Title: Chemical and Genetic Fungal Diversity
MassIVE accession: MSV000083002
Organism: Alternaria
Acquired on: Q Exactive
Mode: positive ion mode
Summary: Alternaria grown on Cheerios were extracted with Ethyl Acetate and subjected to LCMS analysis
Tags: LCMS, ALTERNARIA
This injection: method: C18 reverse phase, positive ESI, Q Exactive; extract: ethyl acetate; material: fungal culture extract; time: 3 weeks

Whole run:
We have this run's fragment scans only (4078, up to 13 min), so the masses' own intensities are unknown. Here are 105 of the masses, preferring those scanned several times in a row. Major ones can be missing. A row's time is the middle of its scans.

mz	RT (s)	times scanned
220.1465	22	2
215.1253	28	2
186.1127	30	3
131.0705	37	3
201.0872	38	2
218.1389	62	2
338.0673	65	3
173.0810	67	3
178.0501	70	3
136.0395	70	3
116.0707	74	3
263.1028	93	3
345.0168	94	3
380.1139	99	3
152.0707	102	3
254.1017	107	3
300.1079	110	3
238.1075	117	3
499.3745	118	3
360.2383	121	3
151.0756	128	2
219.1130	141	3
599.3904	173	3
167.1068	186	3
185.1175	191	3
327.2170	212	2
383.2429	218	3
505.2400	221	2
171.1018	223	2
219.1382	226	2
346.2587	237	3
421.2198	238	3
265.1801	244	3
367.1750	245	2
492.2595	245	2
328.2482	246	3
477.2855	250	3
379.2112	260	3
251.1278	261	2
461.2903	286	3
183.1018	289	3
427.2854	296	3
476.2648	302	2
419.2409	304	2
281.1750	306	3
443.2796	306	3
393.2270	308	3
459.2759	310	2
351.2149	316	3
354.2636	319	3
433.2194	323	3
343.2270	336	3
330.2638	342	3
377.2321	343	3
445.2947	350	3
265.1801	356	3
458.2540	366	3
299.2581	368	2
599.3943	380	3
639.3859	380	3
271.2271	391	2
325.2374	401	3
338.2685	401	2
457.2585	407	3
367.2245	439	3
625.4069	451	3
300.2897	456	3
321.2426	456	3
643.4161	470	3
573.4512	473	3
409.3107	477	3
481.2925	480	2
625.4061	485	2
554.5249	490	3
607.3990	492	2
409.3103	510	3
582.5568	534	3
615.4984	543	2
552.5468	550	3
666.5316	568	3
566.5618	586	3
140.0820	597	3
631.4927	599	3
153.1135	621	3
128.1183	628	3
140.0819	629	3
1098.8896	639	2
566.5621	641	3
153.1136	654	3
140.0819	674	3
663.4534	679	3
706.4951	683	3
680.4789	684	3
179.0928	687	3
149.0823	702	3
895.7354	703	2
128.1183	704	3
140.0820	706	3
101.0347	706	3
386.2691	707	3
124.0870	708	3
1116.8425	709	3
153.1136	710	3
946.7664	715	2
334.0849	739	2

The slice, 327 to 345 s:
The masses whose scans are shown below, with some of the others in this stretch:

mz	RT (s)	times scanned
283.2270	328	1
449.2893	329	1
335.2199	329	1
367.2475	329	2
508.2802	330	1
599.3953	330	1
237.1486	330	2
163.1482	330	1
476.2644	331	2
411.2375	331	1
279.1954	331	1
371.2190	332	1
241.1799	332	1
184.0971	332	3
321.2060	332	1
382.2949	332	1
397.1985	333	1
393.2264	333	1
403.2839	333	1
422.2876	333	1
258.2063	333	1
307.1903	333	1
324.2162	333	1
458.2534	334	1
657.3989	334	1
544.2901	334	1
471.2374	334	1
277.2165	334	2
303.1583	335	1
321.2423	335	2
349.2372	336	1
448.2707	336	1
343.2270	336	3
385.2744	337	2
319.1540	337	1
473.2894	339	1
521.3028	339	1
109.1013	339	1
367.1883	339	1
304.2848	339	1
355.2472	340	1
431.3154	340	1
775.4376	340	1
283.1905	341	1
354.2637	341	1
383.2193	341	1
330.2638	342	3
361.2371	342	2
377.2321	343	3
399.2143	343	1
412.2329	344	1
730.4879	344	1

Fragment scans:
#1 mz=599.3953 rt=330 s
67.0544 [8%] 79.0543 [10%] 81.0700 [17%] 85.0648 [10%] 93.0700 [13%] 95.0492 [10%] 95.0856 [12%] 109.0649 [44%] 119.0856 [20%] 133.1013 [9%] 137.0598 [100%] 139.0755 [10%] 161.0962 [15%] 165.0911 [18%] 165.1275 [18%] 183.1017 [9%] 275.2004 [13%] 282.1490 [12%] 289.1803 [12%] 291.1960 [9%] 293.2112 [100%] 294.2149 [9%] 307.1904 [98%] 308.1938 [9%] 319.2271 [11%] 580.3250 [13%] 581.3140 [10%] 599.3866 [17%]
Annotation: The ion is C36H55O7+.
Assigned peaks:
- 67.0544 C5H7+
- 79.0543 C6H7+
- 81.0700 C6H9+
- 85.0648 C5H9O+
- 93.0700 C7H9+
- 95.0492 C6H7O+
- 95.0856 C7H11+
- 109.0649 C7H9O+
- 119.0856 C9H11+
- 137.0598 C8H9O2+
- 139.0755 C8H11O2+
- 161.0962 C11H13O+
- 165.0911 C10H13O2+
- 165.1275 C11H17O+
- 183.1017 C10H15O3+
- 275.2004 C18H27O2+
- 289.1803 C18H25O3+
- 291.1960 C18H27O3+
- 293.2112 C18H29O3+
- 307.1904 C18H27O4+
- 319.2271 C20H31O3+

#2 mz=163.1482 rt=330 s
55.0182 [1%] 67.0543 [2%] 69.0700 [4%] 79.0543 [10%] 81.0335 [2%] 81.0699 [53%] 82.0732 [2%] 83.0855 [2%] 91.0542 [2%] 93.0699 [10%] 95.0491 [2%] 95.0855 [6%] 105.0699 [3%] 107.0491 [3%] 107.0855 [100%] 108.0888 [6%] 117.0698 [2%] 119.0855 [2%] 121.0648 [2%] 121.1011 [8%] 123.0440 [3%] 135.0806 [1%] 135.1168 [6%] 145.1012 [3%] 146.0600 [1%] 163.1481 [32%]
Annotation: The ion is C12H19+.
Assigned peaks:
- 69.0700 C5H9+
- 79.0543 C6H7+
- 81.0699 C6H9+
- 93.0699 C7H9+
- 95.0855 C7H11+
- 107.0855 C8H11+
- 135.1168 C10H15+
- 163.1481 C12H19+ (precursor)

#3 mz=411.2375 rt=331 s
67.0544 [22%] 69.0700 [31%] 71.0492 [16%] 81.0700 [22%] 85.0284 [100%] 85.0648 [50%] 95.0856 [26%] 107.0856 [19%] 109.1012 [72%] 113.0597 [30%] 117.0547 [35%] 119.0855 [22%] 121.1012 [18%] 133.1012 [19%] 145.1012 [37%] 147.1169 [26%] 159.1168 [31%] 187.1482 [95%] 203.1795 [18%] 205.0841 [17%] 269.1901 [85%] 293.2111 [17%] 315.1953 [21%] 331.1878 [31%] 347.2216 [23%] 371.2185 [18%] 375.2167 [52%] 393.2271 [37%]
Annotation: Ion formula probably C22H35O7+.
Assigned peaks:
- 67.0544 C5H7+
- 69.0700 C5H9+
- 71.0492 C4H7O+
- 81.0700 C6H9+
- 85.0284 C4H5O2+
- 85.0648 C5H9O+
- 95.0856 C7H11+
- 107.0856 C8H11+
- 109.1012 C8H13+
- 113.0597 C6H9O2+
- 117.0547 C5H9O3+
- 119.0855 C9H11+
- 145.1012 C11H13+
- 147.1169 C11H15+
- 159.1168 C12H15+
- 187.1482 C14H19+
- 203.1795 C15H23+
- 269.1901 C19H25O+
- 293.2111 C18H29O3+
- 315.1953 C20H27O3+
- 347.2216 C21H31O4+
- 375.2167 C22H31O5+
- 393.2271 C22H33O6+

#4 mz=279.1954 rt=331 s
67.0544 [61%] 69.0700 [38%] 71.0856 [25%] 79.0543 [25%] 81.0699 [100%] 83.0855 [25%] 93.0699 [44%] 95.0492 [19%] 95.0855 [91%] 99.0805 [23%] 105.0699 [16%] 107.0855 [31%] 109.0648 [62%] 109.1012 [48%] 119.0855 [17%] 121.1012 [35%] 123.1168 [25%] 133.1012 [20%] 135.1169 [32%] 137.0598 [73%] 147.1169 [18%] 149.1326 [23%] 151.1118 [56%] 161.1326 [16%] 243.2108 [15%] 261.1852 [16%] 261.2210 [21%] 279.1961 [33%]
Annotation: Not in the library, but it fragments like FA 18:3;O offset by -16.0313 = -CH4. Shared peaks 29, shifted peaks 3. Likely C17H26O3, observed as [M+H]+. The link is tentative.
Assigned peaks:
- 67.0544 C5H7+
- 69.0700 C5H9+
- 71.0856 C5H11+
- 79.0543 C6H7+
- 81.0699 C6H9+
- 83.0855 C6H11+
- 93.0699 C7H9+
- 95.0492 C6H7O+
- 95.0855 C7H11+
- 99.0805 C6H11O+
- 105.0699 C8H9+
- 107.0855 C8H11+
- 109.0648 C7H9O+
- 109.1012 C8H13+
- 119.0855 C9H11+
- 123.1168 C9H15+
- 135.1169 C10H15+
- 147.1169 C11H15+
- 149.1326 C11H17+
- 151.1118 C10H15O+
- 161.1326 C12H17+
- 261.1852 C17H25O2+
- 279.1961 C17H27O3+ (precursor)

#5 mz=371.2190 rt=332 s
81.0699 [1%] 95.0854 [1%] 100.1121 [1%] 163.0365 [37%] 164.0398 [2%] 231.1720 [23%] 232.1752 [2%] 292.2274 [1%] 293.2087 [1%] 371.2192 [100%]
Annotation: C21H32NaO4+; most likely C21H32O4 as [M+Na]+. No structure assigned.
Assigned peaks:
- 163.0365 C7H8NaO3+
- 231.1720 C14H24NaO+
- 371.2192 C21H32NaO4+ (precursor)
Possible structures for C21H32O4 [M+Na]+ (probability):
- ACTG toxin B, CC(C)=CCC=C(C)C1CCC(C)(O)C1CC1=C(O)CCC(O)C1=O: 0.06
- CC(C)=CCCC(C)C1(O)CCC2(C)OC3=C(CC21)C(=O)C(O)CC3: 0.06
- Tricycloalternarene I, CC(C)=CCCC(C)(O)C1CCC2(C)OC3=C(CC12)C(=O)C(O)CC3: 0.04
- something else: 0.84

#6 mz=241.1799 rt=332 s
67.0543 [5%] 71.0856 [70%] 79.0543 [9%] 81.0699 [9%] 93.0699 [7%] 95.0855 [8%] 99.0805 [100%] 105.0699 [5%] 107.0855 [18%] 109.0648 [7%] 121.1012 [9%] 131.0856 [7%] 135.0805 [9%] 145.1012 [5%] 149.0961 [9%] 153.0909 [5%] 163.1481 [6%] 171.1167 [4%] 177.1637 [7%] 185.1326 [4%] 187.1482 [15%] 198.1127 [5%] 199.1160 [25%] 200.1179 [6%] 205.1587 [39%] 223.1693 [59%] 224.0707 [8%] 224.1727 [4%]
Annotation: The ion is C14H25O3+.
Assigned peaks:
- 67.0543 C5H7+
- 71.0856 C5H11+
- 79.0543 C6H7+
- 81.0699 C6H9+
- 93.0699 C7H9+
- 95.0855 C7H11+
- 99.0805 C6H11O+
- 105.0699 C8H9+
- 107.0855 C8H11+
- 109.0648 C7H9O+
- 131.0856 C10H11+
- 145.1012 C11H13+
- 153.0909 C9H13O2+
- 163.1481 C12H19+
- 171.1167 C13H15+
- 177.1637 C13H21+
- 187.1482 C14H19+
- 205.1587 C14H21O+
- 223.1693 C14H23O2+

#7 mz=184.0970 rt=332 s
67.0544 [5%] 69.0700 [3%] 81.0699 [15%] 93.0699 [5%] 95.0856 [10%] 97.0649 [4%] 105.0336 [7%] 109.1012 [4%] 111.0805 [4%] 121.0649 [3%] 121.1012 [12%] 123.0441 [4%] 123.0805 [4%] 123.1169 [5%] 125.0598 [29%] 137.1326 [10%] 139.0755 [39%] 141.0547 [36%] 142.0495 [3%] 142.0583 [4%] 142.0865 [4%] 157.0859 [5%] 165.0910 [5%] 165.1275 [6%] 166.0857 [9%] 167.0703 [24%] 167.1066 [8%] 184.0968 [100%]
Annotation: C9H14NO3+; most likely C9H13NO3 as [M+H]+. No structure assigned.
Assigned peaks:
- 67.0544 C5H7+
- 69.0700 C5H9+
- 81.0699 C6H9+
- 93.0699 C7H9+
- 95.0856 C7H11+
- 97.0649 C6H9O+
- 105.0336 C7H5O+
- 109.1012 C8H13+
- 111.0805 C7H11O+
- 121.0649 C8H9O+
- 123.0441 C7H7O2+
- 123.0805 C8H11O+
- 125.0598 C7H9O2+
- 139.0755 C8H11O2+
- 141.0547 C7H9O3+
- 142.0495 C6H8NO3+
- 142.0865 C7H12NO2+
- 157.0859 C8H13O3+
- 166.0857 C9H12NO2+
- 167.0703 C9H11O3+
- 184.0968 C9H14NO3+ (precursor)
Possible structures for C9H13NO3 [M+H]+ (probability):
- 3-Aipta, CC(=O)C1=C(O)C(C(C)C)NC1=O: 0.19
- something else: 0.81

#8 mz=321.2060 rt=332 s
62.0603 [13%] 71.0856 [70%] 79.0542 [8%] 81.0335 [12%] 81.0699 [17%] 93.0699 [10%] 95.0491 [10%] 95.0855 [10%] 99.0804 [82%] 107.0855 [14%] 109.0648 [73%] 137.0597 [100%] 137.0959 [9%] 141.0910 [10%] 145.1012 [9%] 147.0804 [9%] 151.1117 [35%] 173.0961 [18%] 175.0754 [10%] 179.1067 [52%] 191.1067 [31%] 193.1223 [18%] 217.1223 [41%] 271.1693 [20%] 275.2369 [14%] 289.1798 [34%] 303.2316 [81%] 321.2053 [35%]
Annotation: The ion is C19H29O4+.
Assigned peaks:
- 71.0856 C5H11+
- 79.0542 C6H7+
- 81.0335 C5H5O+
- 81.0699 C6H9+
- 93.0699 C7H9+
- 95.0491 C6H7O+
- 95.0855 C7H11+
- 99.0804 C6H11O+
- 107.0855 C8H11+
- 109.0648 C7H9O+
- 137.0597 C8H9O2+
- 137.0959 C9H13O+
- 141.0910 C8H13O2+
- 145.1012 C11H13+
- 147.0804 C10H11O+
- 151.1117 C10H15O+
- 173.0961 C12H13O+
- 175.0754 C11H11O2+
- 179.1067 C11H15O2+
- 191.1067 C12H15O2+
- 193.1223 C12H17O2+
- 217.1223 C14H17O2+
- 271.1693 C18H23O2+
- 289.1798 C18H25O3+
- 321.2053 C19H29O4+ (precursor)

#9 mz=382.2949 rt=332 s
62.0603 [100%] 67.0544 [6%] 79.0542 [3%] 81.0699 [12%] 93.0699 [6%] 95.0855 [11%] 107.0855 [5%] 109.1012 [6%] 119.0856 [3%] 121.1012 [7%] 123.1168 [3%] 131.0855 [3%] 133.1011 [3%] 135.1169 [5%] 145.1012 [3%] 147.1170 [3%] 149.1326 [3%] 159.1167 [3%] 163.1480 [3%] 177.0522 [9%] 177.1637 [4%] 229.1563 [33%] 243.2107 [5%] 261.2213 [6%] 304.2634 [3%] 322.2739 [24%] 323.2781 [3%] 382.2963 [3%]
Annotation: The ion is C22H40NO4+. Class: Organonitrogen compounds.
Assigned peaks:
- 62.0603 C2H8NO+
- 67.0544 C5H7+
- 81.0699 C6H9+
- 93.0699 C7H9+
- 95.0855 C7H11+
- 107.0855 C8H11+
- 109.1012 C8H13+
- 135.1169 C10H15+
- 261.2213 C18H29O+
- 322.2739 C20H36NO2+
- 382.2963 C22H40NO4+ (precursor)

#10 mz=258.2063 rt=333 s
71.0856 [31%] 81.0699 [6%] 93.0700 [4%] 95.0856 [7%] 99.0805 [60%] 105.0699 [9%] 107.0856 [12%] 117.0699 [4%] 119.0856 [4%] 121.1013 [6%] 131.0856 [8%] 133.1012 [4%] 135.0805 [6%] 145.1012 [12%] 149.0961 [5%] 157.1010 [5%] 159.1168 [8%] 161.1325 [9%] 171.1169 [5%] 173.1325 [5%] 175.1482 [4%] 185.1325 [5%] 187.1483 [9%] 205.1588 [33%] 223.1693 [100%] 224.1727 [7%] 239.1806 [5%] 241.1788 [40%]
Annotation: C14H28NO3+; most likely C14H24O3 as [M+NH4]+. No structure assigned.
Assigned peaks:
- 71.0856 C5H11+
- 81.0699 C6H9+
- 93.0700 C7H9+
- 95.0856 C7H11+
- 99.0805 C6H11O+
- 105.0699 C8H9+
- 107.0856 C8H11+
- 117.0699 C9H9+
- 119.0856 C9H11+
- 131.0856 C10H11+
- 135.0805 C9H11O+
- 145.1012 C11H13+
- 159.1168 C12H15+
- 161.1325 C12H17+
- 173.1325 C13H17+
- 175.1482 C13H19+
- 187.1483 C14H19+
- 205.1588 C14H21O+
- 223.1693 C14H23O2+

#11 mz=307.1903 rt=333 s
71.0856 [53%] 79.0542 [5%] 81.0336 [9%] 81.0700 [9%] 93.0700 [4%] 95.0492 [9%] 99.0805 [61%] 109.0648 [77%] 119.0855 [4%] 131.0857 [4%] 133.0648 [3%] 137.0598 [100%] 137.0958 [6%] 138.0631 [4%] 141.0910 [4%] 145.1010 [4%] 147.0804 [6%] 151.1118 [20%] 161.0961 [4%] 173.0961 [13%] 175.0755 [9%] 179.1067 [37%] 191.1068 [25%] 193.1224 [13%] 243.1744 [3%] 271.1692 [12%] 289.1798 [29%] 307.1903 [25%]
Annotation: The ion is C18H27O4+.
Assigned peaks:
- 71.0856 C5H11+
- 79.0542 C6H7+
- 81.0336 C5H5O+
- 81.0700 C6H9+
- 95.0492 C6H7O+
- 99.0805 C6H11O+
- 109.0648 C7H9O+
- 137.0598 C8H9O2+
- 137.0958 C9H13O+
- 141.0910 C8H13O2+
- 147.0804 C10H11O+
- 151.1118 C10H15O+
- 161.0961 C11H13O+
- 173.0961 C12H13O+
- 175.0755 C11H11O2+
- 179.1067 C11H15O2+
- 191.1068 C12H15O2+
- 193.1224 C12H17O2+
- 271.1692 C18H23O2+
- 289.1798 C18H25O3+
- 307.1903 C18H27O4+ (precursor)

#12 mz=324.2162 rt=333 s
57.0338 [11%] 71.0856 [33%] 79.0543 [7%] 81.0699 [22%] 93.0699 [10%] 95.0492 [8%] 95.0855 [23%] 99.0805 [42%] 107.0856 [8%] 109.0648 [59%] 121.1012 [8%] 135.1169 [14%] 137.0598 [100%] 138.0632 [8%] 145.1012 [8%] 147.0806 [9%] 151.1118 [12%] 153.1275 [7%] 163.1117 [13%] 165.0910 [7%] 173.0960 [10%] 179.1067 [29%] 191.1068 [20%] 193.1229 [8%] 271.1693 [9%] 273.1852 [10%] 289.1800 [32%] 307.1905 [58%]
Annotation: C18H30NO4+; most likely C18H26O4 as [M+NH4]+. No structure assigned.
Assigned peaks:
- 57.0338 C3H5O+
- 71.0856 C5H11+
- 79.0543 C6H7+
- 81.0699 C6H9+
- 93.0699 C7H9+
- 95.0492 C6H7O+
- 95.0855 C7H11+
- 99.0805 C6H11O+
- 107.0856 C8H11+
- 109.0648 C7H9O+
- 135.1169 C10H15+
- 137.0598 C8H9O2+
- 145.1012 C11H13+
- 147.0806 C10H11O+
- 151.1118 C10H15O+
- 153.1275 C10H17O+
- 163.1117 C11H15O+
- 165.0910 C10H13O2+
- 173.0960 C12H13O+
- 179.1067 C11H15O2+
- 191.1068 C12H15O2+
- 193.1229 C12H17O2+
- 271.1693 C18H23O2+
- 289.1800 C18H25O3+
- 307.1905 C18H27O4+

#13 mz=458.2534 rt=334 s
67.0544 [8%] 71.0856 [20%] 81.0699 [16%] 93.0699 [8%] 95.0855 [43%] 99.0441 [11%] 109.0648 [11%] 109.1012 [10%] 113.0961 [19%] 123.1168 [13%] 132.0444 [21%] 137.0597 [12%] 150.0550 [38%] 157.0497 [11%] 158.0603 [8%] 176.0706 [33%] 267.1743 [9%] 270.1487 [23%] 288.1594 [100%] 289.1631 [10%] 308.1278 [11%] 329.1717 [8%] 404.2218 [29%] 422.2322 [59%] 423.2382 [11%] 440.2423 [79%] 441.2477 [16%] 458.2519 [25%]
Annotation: The ion is C26H36NO6+.
Assigned peaks:
- 67.0544 C5H7+
- 71.0856 C5H11+
- 81.0699 C6H9+
- 93.0699 C7H9+
- 95.0855 C7H11+
- 99.0441 C5H7O2+
- 109.0648 C7H9O+
- 109.1012 C8H13+
- 113.0961 C7H13O+
- 123.1168 C9H15+
- 132.0444 C8H6NO+
- 137.0597 C8H9O2+
- 150.0550 C8H8NO2+
- 157.0497 C7H9O4+
- 158.0603 C10H8NO+
- 176.0706 C10H10NO2+
- 267.1743 C19H23O+
- 270.1487 C17H20NO2+
- 288.1594 C17H22NO3+
- 404.2218 C26H30NO3+
- 422.2322 C26H32NO4+
- 440.2423 C26H34NO5+
- 458.2519 C26H36NO6+ (precursor)

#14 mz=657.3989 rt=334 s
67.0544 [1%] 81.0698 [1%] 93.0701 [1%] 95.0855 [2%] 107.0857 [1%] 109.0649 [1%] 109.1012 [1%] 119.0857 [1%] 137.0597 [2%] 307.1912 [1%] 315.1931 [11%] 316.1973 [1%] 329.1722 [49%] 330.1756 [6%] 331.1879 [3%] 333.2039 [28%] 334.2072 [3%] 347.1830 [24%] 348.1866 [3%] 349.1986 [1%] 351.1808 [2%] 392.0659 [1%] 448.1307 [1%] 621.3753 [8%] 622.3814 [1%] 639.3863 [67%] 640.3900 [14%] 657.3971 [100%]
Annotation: C36H58NaO9+; most likely C36H58O9 as [M+Na]+. No structure assigned.
Assigned peaks:
- 315.1931 C18H28NaO3+
- 329.1722 C18H26NaO4+
- 331.1879 C18H28NaO4+
- 333.2039 C18H30NaO4+
- 347.1830 C18H28NaO5+
- 639.3863 C36H56NaO8+
- 657.3971 C36H58NaO9+ (precursor)

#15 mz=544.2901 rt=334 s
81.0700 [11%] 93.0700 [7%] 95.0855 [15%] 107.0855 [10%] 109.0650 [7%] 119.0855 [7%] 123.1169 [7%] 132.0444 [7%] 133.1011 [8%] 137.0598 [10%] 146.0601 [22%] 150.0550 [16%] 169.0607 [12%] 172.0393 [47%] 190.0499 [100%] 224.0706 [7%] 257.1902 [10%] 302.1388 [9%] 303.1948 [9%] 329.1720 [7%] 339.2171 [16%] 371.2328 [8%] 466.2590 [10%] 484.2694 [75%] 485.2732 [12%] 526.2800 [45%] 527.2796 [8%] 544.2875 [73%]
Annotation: The ion is C30H42NO8+.
Assigned peaks:
- 81.0700 C6H9+
- 93.0700 C7H9+
- 95.0855 C7H11+
- 107.0855 C8H11+
- 109.0650 C7H9O+
- 119.0855 C9H11+
- 123.1169 C9H15+
- 132.0444 C8H6NO+
- 137.0598 C8H9O2+
- 146.0601 C9H8NO+
- 150.0550 C8H8NO2+
- 172.0393 C10H6NO2+
- 190.0499 C10H8NO3+
- 224.0706 C14H10NO2+
- 257.1902 C18H25O+
- 302.1388 C17H20NO4+
- 303.1948 C19H27O3+
- 339.2171 C19H31O5+
- 466.2590 C28H36NO5+
- 484.2694 C28H38NO6+
- 526.2800 C30H40NO7+
- 544.2875 C30H42NO8+ (precursor)

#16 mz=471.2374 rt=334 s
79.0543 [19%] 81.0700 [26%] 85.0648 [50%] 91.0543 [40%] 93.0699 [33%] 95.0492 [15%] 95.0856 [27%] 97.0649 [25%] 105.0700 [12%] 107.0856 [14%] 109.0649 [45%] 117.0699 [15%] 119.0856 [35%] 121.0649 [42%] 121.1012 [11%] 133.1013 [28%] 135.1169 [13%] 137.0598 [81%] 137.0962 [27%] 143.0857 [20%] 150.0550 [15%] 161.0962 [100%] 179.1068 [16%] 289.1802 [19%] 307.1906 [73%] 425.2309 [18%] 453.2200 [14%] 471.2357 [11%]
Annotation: Ion formula probably C27H35O7+.
Assigned peaks:
- 79.0543 C6H7+
- 81.0700 C6H9+
- 85.0648 C5H9O+
- 91.0543 C7H7+
- 93.0699 C7H9+
- 95.0492 C6H7O+
- 95.0856 C7H11+
- 97.0649 C6H9O+
- 105.0700 C8H9+
- 107.0856 C8H11+
- 109.0649 C7H9O+
- 117.0699 C9H9+
- 119.0856 C9H11+
- 121.0649 C8H9O+
- 135.1169 C10H15+
- 137.0598 C8H9O2+
- 137.0962 C9H13O+
- 143.0857 C11H11+
- 161.0962 C11H13O+
- 179.1068 C11H15O2+
- 289.1802 C18H25O3+
- 307.1906 C18H27O4+
- 471.2357 C27H35O7+ (precursor)

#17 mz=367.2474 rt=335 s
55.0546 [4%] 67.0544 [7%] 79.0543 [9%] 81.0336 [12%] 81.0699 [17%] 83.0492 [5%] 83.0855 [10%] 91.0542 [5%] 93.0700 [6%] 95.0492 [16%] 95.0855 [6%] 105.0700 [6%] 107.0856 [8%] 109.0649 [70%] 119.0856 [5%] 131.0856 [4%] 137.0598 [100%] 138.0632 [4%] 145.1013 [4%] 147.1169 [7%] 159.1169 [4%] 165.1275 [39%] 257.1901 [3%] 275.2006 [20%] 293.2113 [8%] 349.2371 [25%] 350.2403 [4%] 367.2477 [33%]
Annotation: The ion is C21H35O5+. May be an in-source fragment.
Assigned peaks:
- 55.0546 C4H7+
- 67.0544 C5H7+
- 79.0543 C6H7+
- 81.0336 C5H5O+
- 81.0699 C6H9+
- 83.0492 C5H7O+
- 83.0855 C6H11+
- 91.0542 C7H7+
- 93.0700 C7H9+
- 95.0492 C6H7O+
- 95.0855 C7H11+
- 105.0700 C8H9+
- 107.0856 C8H11+
- 109.0649 C7H9O+
- 119.0856 C9H11+
- 137.0598 C8H9O2+
- 147.1169 C11H15+
- 165.1275 C11H17O+
- 275.2006 C18H27O2+
- 293.2113 C18H29O3+
- 349.2371 C21H33O4+
- 367.2477 C21H35O5+ (precursor)

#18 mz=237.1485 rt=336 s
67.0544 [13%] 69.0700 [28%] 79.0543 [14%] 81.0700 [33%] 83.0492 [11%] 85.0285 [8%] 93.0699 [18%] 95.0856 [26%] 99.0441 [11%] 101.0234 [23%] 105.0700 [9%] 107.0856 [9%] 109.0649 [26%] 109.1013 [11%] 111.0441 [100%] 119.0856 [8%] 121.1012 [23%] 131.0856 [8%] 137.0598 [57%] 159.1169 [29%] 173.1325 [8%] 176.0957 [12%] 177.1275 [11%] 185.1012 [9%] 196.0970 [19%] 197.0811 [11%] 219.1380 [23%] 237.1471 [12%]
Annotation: The ion is C14H21O3+.
Assigned peaks:
- 67.0544 C5H7+
- 69.0700 C5H9+
- 79.0543 C6H7+
- 81.0700 C6H9+
- 83.0492 C5H7O+
- 85.0285 C4H5O2+
- 93.0699 C7H9+
- 95.0856 C7H11+
- 99.0441 C5H7O2+
- 101.0234 C4H5O3+
- 105.0700 C8H9+
- 107.0856 C8H11+
- 109.0649 C7H9O+
- 109.1013 C8H13+
- 111.0441 C6H7O2+
- 119.0856 C9H11+
- 131.0856 C10H11+
- 137.0598 C8H9O2+
- 159.1169 C12H15+
- 173.1325 C13H17+
- 177.1275 C12H17O+
- 219.1380 C14H19O2+
- 237.1471 C14H21O3+ (precursor)

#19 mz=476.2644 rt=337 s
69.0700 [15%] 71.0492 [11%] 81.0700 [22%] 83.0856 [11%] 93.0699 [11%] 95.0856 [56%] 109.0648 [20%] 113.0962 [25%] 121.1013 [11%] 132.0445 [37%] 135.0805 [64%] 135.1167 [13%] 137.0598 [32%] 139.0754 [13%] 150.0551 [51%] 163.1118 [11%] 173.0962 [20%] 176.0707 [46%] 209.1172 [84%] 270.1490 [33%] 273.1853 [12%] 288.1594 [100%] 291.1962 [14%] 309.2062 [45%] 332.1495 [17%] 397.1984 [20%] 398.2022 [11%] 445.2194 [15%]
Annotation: The ion is C26H38NO7+.
Assigned peaks:
- 69.0700 C5H9+
- 71.0492 C4H7O+
- 81.0700 C6H9+
- 83.0856 C6H11+
- 93.0699 C7H9+
- 95.0856 C7H11+
- 109.0648 C7H9O+
- 113.0962 C7H13O+
- 132.0445 C8H6NO+
- 135.0805 C9H11O+
- 135.1167 C10H15+
- 137.0598 C8H9O2+
- 139.0754 C8H11O2+
- 150.0551 C8H8NO2+
- 163.1118 C11H15O+
- 173.0962 C12H13O+
- 176.0707 C10H10NO2+
- 209.1172 C12H17O3+
- 270.1490 C17H20NO2+
- 273.1853 C18H25O2+
- 288.1594 C17H22NO3+
- 291.1962 C18H27O3+
- 309.2062 C18H29O4+
- 332.1495 C18H22NO5+

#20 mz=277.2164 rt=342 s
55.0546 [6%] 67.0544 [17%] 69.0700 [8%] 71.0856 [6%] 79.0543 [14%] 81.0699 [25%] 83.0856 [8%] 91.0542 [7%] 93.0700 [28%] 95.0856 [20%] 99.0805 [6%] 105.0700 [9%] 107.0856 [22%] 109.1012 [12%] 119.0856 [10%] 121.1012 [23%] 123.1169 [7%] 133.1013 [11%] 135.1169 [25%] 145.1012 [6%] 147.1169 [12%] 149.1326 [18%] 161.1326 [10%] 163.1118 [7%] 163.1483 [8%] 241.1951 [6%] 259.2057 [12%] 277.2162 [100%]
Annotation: The ion is C18H29O2+.
Assigned peaks:
- 55.0546 C4H7+
- 67.0544 C5H7+
- 69.0700 C5H9+
- 71.0856 C5H11+
- 79.0543 C6H7+
- 81.0699 C6H9+
- 83.0856 C6H11+
- 91.0542 C7H7+
- 93.0700 C7H9+
- 95.0856 C7H11+
- 99.0805 C6H11O+
- 105.0700 C8H9+
- 107.0856 C8H11+
- 109.1012 C8H13+
- 119.0856 C9H11+
- 123.1169 C9H15+
- 135.1169 C10H15+
- 145.1012 C11H13+
- 147.1169 C11H15+
- 149.1326 C11H17+
- 161.1326 C12H17+
- 163.1118 C11H15O+
- 163.1483 C12H19+
- 241.1951 C18H25+
- 259.2057 C18H27O+
- 277.2162 C18H29O2+ (precursor)

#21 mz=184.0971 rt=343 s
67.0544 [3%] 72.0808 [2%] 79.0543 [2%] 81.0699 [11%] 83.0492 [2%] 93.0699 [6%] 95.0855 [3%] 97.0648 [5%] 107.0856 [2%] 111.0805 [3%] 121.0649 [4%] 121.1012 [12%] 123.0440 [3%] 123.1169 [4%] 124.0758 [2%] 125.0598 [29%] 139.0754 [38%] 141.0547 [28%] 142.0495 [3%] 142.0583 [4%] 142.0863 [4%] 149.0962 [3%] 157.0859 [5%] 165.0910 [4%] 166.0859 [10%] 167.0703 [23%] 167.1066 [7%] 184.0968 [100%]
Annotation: The ion is C9H14NO3+.
Assigned peaks:
- 67.0544 C5H7+
- 72.0808 C4H10N+
- 79.0543 C6H7+
- 81.0699 C6H9+
- 83.0492 C5H7O+
- 93.0699 C7H9+
- 95.0855 C7H11+
- 97.0648 C6H9O+
- 107.0856 C8H11+
- 111.0805 C7H11O+
- 121.0649 C8H9O+
- 123.0440 C7H7O2+
- 124.0758 C7H10NO+
- 125.0598 C7H9O2+
- 139.0754 C8H11O2+
- 141.0547 C7H9O3+
- 142.0495 C6H8NO3+
- 142.0863 C7H12NO2+
- 157.0859 C8H13O3+
- 166.0859 C9H12NO2+
- 167.0703 C9H11O3+
- 184.0968 C9H14NO3+ (precursor)

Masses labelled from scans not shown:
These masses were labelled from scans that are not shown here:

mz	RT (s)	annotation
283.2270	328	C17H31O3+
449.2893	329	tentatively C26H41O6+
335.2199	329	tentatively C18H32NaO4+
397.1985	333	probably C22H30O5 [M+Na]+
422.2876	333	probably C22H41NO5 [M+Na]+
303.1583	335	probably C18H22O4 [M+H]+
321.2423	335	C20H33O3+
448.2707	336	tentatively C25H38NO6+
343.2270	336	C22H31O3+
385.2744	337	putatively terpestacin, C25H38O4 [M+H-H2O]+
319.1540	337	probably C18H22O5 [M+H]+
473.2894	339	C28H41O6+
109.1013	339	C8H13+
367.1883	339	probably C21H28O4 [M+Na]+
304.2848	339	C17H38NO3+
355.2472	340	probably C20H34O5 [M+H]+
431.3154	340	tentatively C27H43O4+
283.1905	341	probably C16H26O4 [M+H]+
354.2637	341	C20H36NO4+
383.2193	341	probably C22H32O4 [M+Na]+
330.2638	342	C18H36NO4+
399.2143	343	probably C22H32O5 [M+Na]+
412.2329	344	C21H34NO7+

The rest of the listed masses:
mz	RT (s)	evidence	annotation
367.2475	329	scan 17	C21H35O5+
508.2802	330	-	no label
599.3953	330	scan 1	C36H55O7+
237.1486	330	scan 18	C14H21O3+
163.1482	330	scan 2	C12H19+
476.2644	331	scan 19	C26H38NO7+
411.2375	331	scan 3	tentatively C22H35O7+
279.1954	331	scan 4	probably C17H26O3 [M+H]+
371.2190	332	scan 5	probably C21H32O4 [M+Na]+
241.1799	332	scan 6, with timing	probably [M+H]+ of the molecule that gives 258.2063 (C14H24O3)
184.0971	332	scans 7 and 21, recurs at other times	probably C9H13NO3 [M+H]+ (perhaps background, or a peak's tail)
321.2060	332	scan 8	C19H29O4+
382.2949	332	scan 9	C22H40NO4+
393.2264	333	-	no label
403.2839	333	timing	probably [M+H]+ of the molecule that gives 385.2744 (putatively terpestacin)
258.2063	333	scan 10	probably C14H24O3 [M+NH4]+
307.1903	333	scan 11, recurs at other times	C18H27O4+ (perhaps background, or a peak's tail)
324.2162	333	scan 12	probably C18H26O4 [M+NH4]+
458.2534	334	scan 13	C26H36NO6+
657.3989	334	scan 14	probably C36H58O9 [M+Na]+
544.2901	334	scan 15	C30H42NO8+
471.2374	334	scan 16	tentatively C27H35O7+
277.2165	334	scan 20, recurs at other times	C18H29O2+ (perhaps background, or a peak's tail)
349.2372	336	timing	probably [M+H]+ of the molecule that gives 371.2190 (C21H32O4)
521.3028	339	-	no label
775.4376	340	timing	probably [2M+Na]+ of the molecule that gives 399.2143 (C22H32O5)
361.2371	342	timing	probably [M+H]+ of the molecule that gives 383.2193 (C22H32O4)
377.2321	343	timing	probably [M+H]+ of the molecule that gives 399.2143 (C22H32O5)
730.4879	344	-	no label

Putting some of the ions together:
- At 332 s, 2 masses probably come from one molecule, C21H32O4: 371.2190 [M+Na]+ and 349.2372 [M+H]+.
- At 333 s, 2 masses probably come from one molecule, C14H24O3: 258.2063 [M+NH4]+ and 241.1799 [M+H]+.
- At 337 s, 2 masses probably come from one molecule, putatively terpestacin (C25H38O4): 385.2744 [M+H-H2O]+ and 403.2839 [M+H]+.
- At 341 s, 2 masses probably come from one molecule, C22H32O4: 383.2193 [M+Na]+ and 361.2371 [M+H]+.
- At 343 s, 3 masses probably come from one molecule, C22H32O5: 399.2143 [M+Na]+, 377.2321 [M+H]+ and 775.4376 [2M+Na]+.